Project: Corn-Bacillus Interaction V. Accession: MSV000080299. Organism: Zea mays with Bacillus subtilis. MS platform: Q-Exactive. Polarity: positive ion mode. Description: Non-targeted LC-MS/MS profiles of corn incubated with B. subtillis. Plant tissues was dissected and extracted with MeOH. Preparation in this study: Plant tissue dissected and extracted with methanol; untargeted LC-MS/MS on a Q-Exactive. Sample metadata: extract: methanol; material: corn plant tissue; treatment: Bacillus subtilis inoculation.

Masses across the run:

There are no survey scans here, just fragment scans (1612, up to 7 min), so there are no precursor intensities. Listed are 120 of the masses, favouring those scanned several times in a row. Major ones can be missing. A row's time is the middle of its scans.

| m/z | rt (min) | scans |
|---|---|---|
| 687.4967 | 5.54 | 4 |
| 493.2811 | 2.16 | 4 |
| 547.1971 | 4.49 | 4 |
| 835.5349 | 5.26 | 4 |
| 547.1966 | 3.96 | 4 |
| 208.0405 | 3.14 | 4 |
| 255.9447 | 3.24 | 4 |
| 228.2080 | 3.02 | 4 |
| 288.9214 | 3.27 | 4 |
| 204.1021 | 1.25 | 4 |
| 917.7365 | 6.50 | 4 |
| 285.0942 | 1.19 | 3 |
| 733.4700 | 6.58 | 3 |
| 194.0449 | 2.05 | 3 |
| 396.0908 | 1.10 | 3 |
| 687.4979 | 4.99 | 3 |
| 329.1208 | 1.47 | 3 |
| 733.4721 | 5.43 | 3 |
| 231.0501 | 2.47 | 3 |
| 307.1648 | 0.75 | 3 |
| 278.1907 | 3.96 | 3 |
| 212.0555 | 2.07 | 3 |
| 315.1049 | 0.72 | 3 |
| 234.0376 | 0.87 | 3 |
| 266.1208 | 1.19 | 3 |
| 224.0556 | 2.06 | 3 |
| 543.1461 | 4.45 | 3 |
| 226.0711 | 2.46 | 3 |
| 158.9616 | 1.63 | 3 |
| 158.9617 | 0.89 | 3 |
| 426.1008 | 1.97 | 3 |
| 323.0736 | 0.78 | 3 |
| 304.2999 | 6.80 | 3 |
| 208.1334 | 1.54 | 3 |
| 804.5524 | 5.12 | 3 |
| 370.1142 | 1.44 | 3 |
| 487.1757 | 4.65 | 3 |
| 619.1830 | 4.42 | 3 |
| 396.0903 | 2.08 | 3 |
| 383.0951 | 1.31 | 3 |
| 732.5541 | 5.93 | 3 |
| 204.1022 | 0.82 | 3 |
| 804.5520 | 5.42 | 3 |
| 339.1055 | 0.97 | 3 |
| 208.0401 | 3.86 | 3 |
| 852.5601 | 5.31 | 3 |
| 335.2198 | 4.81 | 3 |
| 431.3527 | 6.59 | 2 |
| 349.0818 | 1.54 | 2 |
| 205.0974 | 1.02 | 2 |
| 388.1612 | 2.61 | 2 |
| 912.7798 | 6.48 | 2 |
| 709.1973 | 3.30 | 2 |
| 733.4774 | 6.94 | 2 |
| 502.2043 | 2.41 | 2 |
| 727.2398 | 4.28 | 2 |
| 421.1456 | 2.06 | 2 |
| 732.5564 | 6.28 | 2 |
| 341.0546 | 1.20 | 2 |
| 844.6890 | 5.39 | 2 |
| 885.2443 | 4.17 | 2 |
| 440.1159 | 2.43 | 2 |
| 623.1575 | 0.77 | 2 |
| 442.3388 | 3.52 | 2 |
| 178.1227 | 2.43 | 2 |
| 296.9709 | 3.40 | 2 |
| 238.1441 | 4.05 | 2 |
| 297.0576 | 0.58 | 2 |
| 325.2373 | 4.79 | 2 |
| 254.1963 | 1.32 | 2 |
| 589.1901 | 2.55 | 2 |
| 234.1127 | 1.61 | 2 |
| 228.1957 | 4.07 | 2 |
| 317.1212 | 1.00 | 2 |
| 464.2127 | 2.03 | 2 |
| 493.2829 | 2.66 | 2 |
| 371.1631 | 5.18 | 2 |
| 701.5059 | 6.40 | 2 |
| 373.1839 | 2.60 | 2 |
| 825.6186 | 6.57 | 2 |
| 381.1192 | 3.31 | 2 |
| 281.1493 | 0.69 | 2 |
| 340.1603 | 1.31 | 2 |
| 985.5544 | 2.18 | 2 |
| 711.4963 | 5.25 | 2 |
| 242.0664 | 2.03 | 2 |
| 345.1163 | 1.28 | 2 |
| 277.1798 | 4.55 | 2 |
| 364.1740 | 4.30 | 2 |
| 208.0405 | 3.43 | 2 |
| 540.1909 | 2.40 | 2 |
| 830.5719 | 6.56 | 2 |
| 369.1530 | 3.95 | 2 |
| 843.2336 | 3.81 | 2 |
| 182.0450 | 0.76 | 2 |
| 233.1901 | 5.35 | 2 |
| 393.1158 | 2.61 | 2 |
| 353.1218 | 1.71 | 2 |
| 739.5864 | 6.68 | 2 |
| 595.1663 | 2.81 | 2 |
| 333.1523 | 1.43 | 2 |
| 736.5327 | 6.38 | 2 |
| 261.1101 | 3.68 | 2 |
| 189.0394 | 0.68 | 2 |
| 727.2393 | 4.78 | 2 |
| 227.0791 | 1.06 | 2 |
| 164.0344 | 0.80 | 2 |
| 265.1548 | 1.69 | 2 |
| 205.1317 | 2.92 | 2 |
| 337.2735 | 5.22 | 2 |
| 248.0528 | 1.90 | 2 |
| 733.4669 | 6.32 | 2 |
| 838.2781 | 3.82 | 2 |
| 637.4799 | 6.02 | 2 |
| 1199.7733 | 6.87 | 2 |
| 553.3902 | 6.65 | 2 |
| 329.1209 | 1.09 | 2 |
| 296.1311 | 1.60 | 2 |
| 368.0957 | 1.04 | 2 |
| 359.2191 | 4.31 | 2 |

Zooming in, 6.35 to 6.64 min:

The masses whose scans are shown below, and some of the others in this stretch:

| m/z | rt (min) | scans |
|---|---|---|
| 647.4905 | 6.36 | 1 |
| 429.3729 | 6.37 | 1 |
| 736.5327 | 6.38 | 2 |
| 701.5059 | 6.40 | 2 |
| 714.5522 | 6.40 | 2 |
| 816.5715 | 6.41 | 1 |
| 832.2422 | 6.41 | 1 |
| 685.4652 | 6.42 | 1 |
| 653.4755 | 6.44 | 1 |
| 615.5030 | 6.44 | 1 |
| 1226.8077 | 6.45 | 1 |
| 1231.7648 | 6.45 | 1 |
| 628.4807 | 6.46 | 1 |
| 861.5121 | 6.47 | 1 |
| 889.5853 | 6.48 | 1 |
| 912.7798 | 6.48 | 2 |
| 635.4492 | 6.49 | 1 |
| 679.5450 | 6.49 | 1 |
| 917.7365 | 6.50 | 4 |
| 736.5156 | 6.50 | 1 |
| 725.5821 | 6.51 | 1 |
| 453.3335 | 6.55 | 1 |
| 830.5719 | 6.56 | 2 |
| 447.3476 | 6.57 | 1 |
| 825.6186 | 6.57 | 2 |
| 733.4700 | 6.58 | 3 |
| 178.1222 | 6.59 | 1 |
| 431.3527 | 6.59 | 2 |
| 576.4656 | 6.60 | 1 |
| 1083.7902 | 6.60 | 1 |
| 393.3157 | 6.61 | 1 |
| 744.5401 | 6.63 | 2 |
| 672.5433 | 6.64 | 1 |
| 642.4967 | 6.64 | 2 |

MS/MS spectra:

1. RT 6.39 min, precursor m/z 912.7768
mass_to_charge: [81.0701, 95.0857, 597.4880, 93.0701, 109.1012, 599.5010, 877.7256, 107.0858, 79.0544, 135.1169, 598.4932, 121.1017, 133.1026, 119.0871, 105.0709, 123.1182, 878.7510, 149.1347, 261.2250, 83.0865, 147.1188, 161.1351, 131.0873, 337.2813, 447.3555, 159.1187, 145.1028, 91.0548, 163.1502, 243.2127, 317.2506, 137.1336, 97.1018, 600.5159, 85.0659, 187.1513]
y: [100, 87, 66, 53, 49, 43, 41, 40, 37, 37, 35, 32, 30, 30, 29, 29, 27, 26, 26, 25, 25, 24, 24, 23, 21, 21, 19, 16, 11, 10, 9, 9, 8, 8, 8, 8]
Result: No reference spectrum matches. No formula scored well. Low-mass fragments fit 135.1169 C10H15+, 121.1017 C9H13+, 109.1012 C8H13+, 107.0858 C8H11+, 105.0709 C8H9+, 97.1018 C7H13+, 95.0857 C7H11+, 93.0701 C7H9+, 91.0548 C7H7+, 83.0865 C6H11+, 81.0701 C6H9+, 79.0544 C6H7+. Possible markers: 91.0548 (benzyl or tropylium).

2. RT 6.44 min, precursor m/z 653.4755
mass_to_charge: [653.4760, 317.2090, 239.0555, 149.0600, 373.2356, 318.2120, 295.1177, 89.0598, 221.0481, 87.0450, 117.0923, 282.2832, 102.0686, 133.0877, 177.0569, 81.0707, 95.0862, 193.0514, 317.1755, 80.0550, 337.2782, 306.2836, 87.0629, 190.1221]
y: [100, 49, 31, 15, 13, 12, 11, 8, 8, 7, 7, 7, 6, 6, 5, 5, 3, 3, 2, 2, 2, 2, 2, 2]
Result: Tentative composition C39H66NaO6+.
Fragment ions:
- 81.0707: C6H9+
- 87.0450: C4H7O2+
- 95.0862: C7H11+
- 149.0600: C9H9O2+
- 239.0555: C11H11O6+
- 295.1177: C15H19O6+
- 317.1755: C19H25O4+
- 317.2090: C18H30NaO3+
- 653.4760: C39H66NaO6+ precursor

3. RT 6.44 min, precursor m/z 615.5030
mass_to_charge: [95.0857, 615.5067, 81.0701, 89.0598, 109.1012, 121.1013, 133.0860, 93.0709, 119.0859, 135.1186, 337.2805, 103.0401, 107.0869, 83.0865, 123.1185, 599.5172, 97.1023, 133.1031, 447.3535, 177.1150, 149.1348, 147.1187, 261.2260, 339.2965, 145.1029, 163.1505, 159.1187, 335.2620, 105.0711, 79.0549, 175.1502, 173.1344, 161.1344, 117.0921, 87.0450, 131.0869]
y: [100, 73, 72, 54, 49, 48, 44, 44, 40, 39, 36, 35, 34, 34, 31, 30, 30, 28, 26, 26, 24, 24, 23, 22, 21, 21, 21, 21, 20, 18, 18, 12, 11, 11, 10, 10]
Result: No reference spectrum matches. No formula scored well. Low-mass fragments fit 121.1013 C9H13+, 119.0859 C9H11+, 109.1012 C8H13+, 95.0857 C7H11+, 93.0709 C7H9+, 89.0598 C4H9O2+, 87.0450 C4H7O2+, 83.0865 C6H11+, 81.0701 C6H9+, 79.0549 C6H7+. Possible markers: 89.0598 (polyethylene glycol unit).

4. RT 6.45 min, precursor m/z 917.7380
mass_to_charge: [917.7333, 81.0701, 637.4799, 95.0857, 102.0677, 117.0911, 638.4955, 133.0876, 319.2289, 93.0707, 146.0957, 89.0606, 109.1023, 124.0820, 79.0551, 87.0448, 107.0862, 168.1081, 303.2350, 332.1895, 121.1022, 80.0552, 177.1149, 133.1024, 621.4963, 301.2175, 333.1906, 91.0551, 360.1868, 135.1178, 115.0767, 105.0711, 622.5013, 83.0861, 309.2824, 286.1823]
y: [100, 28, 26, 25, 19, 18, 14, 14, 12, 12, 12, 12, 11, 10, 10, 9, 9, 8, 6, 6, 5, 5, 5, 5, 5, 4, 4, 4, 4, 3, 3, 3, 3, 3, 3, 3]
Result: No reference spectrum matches. No formula scored well. Low-mass fragments fit 146.0957 C10H12N+, 135.1178 C10H15+, 107.0862 C8H11+, 95.0857 C7H11+, 93.0707 C7H9+, 91.0551 C7H7+, 89.0606 C4H9O2+, 87.0448 C4H7O2+, 83.0861 C6H11+, 81.0701 C6H9+, 79.0551 C6H7+. Possible markers: 89.0606 (polyethylene glycol unit).

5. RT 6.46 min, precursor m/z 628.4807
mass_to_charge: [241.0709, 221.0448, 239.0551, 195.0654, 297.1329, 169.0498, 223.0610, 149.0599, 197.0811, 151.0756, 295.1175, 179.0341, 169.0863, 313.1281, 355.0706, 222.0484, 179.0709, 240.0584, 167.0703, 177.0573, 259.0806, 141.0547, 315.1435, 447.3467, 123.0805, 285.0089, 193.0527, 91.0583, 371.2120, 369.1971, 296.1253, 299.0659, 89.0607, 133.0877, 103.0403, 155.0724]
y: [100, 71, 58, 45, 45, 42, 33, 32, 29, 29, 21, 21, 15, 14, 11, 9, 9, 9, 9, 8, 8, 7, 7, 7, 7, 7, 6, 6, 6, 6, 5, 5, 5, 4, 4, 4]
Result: C35H66NO8+; most likely C35H62O8 as [M+NH4]+. No structure assigned.
Fragment ions:
- 123.0805: C8H11O+
- 141.0547: C7H9O3+
- 149.0599: C9H9O2+
- 151.0756: C9H11O2+
- 167.0703: C9H11O3+
- 169.0498: C8H9O4+
- 169.0863: C9H13O3+
- 179.0341: C9H7O4+
- 179.0709: C10H11O3+
- 195.0654: C10H11O4+
- 197.0811: C10H13O4+
- 221.0448: C11H9O5+
- 223.0610: C11H11O5+
- 239.0551: C11H11O6+
- 241.0709: C11H13O6+
- 259.0806: C11H15O7+
- 295.1175: C15H19O6+
- 297.1329: C15H21O6+
- 313.1281: C15H21O7+
- 315.1435: C15H23O7+

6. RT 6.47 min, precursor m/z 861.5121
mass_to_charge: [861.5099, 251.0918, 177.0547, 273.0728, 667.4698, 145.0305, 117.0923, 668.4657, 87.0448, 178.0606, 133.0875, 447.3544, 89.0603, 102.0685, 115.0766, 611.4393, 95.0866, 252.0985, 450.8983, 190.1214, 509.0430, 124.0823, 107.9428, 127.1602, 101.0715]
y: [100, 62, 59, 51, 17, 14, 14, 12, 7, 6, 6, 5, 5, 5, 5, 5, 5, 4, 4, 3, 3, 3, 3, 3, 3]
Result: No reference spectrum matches. No formula scored well. Low-mass fragments fit 89.0603 C4H9O2+, 87.0448 C4H7O2+.

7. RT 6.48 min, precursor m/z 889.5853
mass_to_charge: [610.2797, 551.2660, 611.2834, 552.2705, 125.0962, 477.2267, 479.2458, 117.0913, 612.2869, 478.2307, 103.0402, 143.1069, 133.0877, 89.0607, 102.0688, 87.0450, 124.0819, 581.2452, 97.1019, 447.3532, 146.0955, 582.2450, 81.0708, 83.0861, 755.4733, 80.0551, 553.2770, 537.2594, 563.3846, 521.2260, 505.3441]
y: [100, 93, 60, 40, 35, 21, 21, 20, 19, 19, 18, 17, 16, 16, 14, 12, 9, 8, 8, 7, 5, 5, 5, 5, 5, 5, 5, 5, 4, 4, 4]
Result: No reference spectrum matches. No formula scored well. Low-mass fragments fit 143.1069 C8H15O2+, 117.0913 C6H13O2+, 97.1019 C7H13+, 89.0607 C4H9O2+, 87.0450 C4H7O2+, 83.0861 C6H11+, 81.0708 C6H9+. Possible markers: 89.0607 (polyethylene glycol unit).

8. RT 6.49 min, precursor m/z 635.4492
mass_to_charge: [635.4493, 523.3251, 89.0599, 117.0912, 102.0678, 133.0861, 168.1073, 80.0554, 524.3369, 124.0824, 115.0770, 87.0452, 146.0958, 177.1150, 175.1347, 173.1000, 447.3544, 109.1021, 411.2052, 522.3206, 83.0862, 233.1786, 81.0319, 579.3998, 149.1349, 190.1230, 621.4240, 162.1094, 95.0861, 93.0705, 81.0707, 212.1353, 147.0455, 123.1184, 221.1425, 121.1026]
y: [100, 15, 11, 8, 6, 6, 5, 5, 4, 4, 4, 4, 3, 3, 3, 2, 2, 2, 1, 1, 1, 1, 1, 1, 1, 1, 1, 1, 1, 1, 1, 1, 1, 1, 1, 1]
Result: C35H64NaO8+; most likely C35H64O8 as [M+Na]+. No structure assigned. A better scan would help confirm this.
Fragment ions:
- 81.0319: C3H6NaO+
- 81.0707: C6H9+
- 83.0862: C6H11+
- 93.0705: C7H9+
- 95.0861: C7H11+
- 109.1021: C8H13+
- 117.0912: C6H13O2+
- 523.3251: C27H48NaO8+
- 635.4493: C35H64NaO8+ precursor

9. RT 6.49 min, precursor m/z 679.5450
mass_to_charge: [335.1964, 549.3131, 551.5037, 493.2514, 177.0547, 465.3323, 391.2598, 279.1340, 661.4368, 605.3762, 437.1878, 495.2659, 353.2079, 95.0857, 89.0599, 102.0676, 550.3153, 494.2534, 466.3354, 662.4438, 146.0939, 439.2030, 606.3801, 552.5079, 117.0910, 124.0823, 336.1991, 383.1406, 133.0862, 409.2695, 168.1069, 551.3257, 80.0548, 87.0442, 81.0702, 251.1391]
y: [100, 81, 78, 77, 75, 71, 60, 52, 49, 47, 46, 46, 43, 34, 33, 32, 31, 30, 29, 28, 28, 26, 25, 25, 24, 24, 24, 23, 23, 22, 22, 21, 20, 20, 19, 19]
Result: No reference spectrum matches. No formula scored well. Low-mass fragments fit 133.0862 C6H13O3+, 95.0857 C7H11+, 89.0599 C4H9O2+, 87.0442 C4H7O2+, 81.0702 C6H9+. Possible markers: 133.0862 (polyethylene glycol unit), 89.0599 (polyethylene glycol unit).

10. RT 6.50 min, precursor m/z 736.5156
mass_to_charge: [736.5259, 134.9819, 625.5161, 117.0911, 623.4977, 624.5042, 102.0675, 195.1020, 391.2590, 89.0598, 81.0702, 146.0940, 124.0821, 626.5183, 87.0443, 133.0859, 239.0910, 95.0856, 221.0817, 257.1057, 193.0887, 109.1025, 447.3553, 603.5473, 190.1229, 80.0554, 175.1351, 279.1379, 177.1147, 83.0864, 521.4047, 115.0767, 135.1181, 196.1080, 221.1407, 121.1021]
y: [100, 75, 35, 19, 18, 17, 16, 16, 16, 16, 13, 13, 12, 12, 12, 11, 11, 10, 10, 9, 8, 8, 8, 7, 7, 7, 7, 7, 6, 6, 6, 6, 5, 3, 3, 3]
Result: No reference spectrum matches. No formula scored well. Low-mass fragments fit 95.0856 C7H11+, 89.0598 C4H9O2+, 87.0443 C4H7O2+, 83.0864 C6H11+, 81.0702 C6H9+. Possible markers: 89.0598 (polyethylene glycol unit).

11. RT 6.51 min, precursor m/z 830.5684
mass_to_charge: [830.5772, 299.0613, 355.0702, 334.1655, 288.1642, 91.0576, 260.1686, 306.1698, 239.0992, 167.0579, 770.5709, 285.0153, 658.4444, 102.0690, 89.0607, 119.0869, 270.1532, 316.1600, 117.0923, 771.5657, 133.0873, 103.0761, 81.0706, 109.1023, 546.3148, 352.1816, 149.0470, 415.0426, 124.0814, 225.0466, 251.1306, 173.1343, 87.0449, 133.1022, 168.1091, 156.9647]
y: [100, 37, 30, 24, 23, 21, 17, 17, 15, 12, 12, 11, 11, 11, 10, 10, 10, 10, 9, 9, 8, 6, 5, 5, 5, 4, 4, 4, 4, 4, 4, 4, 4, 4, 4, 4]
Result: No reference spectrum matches. No formula scored well. Low-mass fragments fit 133.1022 C10H13+, 103.0761 C5H11O2+, 89.0607 C4H9O2+, 87.0449 C4H7O2+, 81.0706 C6H9+. Possible markers: 89.0607 (polyethylene glycol unit).

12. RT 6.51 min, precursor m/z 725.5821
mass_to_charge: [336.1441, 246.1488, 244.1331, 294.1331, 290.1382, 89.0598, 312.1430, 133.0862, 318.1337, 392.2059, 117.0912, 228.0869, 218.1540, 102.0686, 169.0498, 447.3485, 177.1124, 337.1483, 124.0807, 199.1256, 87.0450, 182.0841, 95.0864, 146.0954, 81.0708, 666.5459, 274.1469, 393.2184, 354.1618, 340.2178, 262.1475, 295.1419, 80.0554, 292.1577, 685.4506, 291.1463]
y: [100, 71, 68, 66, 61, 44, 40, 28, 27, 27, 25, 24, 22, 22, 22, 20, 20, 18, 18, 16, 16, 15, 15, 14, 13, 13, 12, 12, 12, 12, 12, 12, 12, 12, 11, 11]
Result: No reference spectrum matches. No formula scored well. Low-mass fragments fit 133.0862 C6H13O3+, 95.0864 C7H11+, 89.0598 C4H9O2+, 87.0450 C4H7O2+, 81.0708 C6H9+. Possible markers: 133.0862 (polyethylene glycol unit), 89.0598 (polyethylene glycol unit).

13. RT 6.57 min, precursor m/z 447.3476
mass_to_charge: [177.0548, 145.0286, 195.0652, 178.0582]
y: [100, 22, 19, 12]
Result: Tentatively octadecyl (E)-3-(4-hydroxy-3-methoxyphenyl)prop-2-enoate, CCCCCCCCCCCCCCCCCCOC(=O)C=Cc1ccc(O)c(OC)c1 or a related isomer (C28H46O4, [M+H]+).
Fragment ions:
- 145.0286: C9H5O2+
- 177.0548: C10H9O3+
- 195.0652: C10H11O4+

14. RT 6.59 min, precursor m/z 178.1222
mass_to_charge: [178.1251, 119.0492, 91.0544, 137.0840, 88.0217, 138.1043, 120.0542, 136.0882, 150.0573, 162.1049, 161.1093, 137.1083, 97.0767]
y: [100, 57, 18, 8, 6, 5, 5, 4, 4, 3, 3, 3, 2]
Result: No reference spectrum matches. Formula candidates: C11H16NO+, score 0.50. Precursor loses C3H9N to 119.0492. Low-mass fragments fit 91.0544 C7H7+. Possible markers: 91.0544 (benzyl or tropylium).

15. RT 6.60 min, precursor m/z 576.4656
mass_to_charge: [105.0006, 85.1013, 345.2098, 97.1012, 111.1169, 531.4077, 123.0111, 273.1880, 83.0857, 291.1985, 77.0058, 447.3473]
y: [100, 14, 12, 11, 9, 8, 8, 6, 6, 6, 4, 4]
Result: C32H66NO5S+; most likely C32H62O5S as [M+NH4]+. No structure assigned. Likely class: Carboxylic acids and derivatives.
Fragment ions:
- 77.0058: C2H5OS+
- 83.0857: C6H11+
- 85.1013: C6H13+
- 97.1012: C7H13+
- 105.0006: C3H5O2S+
- 111.1169: C8H15+
- 123.0111: C3H7O3S+
- 273.1880: C15H29O2S+
- 291.1985: C15H31O3S+
- 531.4077: C30H59O5S+
Possible structures for C32H62O5S [M+NH4]+ (probability):
- 0.19 CCCCCCCCCCCCCCOC(=O)CCS(=O)CCC(=O)OCCCCCCCCCCCC (in silico)
- 0.81 not listed

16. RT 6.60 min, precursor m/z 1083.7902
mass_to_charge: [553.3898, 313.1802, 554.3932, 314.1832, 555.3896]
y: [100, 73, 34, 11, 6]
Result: Tentative composition C60H116NaO10S2+. This ion alone may not settle the call. Much of the strong signal is not assigned to this ion.

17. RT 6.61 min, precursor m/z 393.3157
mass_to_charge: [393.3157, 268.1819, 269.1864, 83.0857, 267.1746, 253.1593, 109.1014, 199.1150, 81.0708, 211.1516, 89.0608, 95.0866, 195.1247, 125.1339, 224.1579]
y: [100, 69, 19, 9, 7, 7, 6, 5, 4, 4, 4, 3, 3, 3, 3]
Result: [M+H]+ of C28H40O; best candidate, uncertain: Ergosta-4,6,8(14),22-tetraen-3-one, CC(C)C(C)C=CC(C)C1CCC2=C3C=CC4=CC(=O)CCC4(C)C3CCC21C.
Fragment ions:
- 81.0708: C6H9+
- 83.0857: C6H11+
- 95.0866: C7H11+
- 109.1014: C8H13+
- 253.1593: C18H21O+
- 267.1746: C19H23O+
- 268.1819: C19H24O+•
- 393.3157: C28H41O+ precursor
Possible structures for C28H40O [M+H]+ (probability):
- 0.52 Ergosta-4,6,8(14),22-tetraen-3-one, CC(C)C(C)C=CC(C)C1CCC2=C3C=CC4=CC(=O)CCC4(C)C3CCC21C
- 0.48 not listed

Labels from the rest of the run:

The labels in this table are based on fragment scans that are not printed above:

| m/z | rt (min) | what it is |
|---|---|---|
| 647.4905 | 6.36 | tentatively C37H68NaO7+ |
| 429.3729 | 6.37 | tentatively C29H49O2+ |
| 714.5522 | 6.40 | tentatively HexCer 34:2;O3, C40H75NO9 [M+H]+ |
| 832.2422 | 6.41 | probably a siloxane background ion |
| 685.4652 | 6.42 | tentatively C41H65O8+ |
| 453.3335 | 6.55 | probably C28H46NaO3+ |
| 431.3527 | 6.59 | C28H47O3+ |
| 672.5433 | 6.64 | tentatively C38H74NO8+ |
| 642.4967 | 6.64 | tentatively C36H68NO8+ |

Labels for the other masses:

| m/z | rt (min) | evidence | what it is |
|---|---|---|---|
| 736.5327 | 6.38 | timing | probably [M+Na]+ of the molecule that gives 714.5522 (tentatively HexCer 34:2;O3) |
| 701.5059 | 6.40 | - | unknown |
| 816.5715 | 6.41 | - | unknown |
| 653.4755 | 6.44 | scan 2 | tentatively C39H66NaO6+ |
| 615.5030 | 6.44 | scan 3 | unknown |
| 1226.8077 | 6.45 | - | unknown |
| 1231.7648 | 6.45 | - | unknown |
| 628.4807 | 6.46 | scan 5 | probably C35H62O8 [M+NH4]+ |
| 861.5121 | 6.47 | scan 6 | unknown |
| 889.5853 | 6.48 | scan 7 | unknown |
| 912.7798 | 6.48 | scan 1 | unknown |
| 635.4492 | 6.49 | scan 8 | probably C35H64O8 [M+Na]+ |
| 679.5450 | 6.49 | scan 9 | unknown |
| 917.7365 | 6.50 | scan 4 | unknown |
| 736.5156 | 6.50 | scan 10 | unknown |
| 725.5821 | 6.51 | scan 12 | unknown |
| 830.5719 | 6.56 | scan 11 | unknown |
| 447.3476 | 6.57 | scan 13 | tentatively octadecyl (E)-3-(4-hydroxy-3-methoxyphenyl)prop-2-enoate or an isomer, C28H46O4 [M+H]+ |
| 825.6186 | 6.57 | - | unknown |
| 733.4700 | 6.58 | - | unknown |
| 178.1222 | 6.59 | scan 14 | unknown |
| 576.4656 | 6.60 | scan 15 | probably C32H62O5S [M+NH4]+ |
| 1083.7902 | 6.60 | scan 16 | tentatively C60H116NaO10S2+ (the spectrum may be mixed) |
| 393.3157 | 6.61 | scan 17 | tentatively Ergosta-4,6,8(14),22-tetraen-3-one, C28H40O [M+H]+ |
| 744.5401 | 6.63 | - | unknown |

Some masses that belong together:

- At 6.40 min, 2 masses probably come from one molecule, tentatively HexCer 34:2;O3 (C40H75NO9): 714.5522 [M+H]+ and 736.5327 [M+Na]+.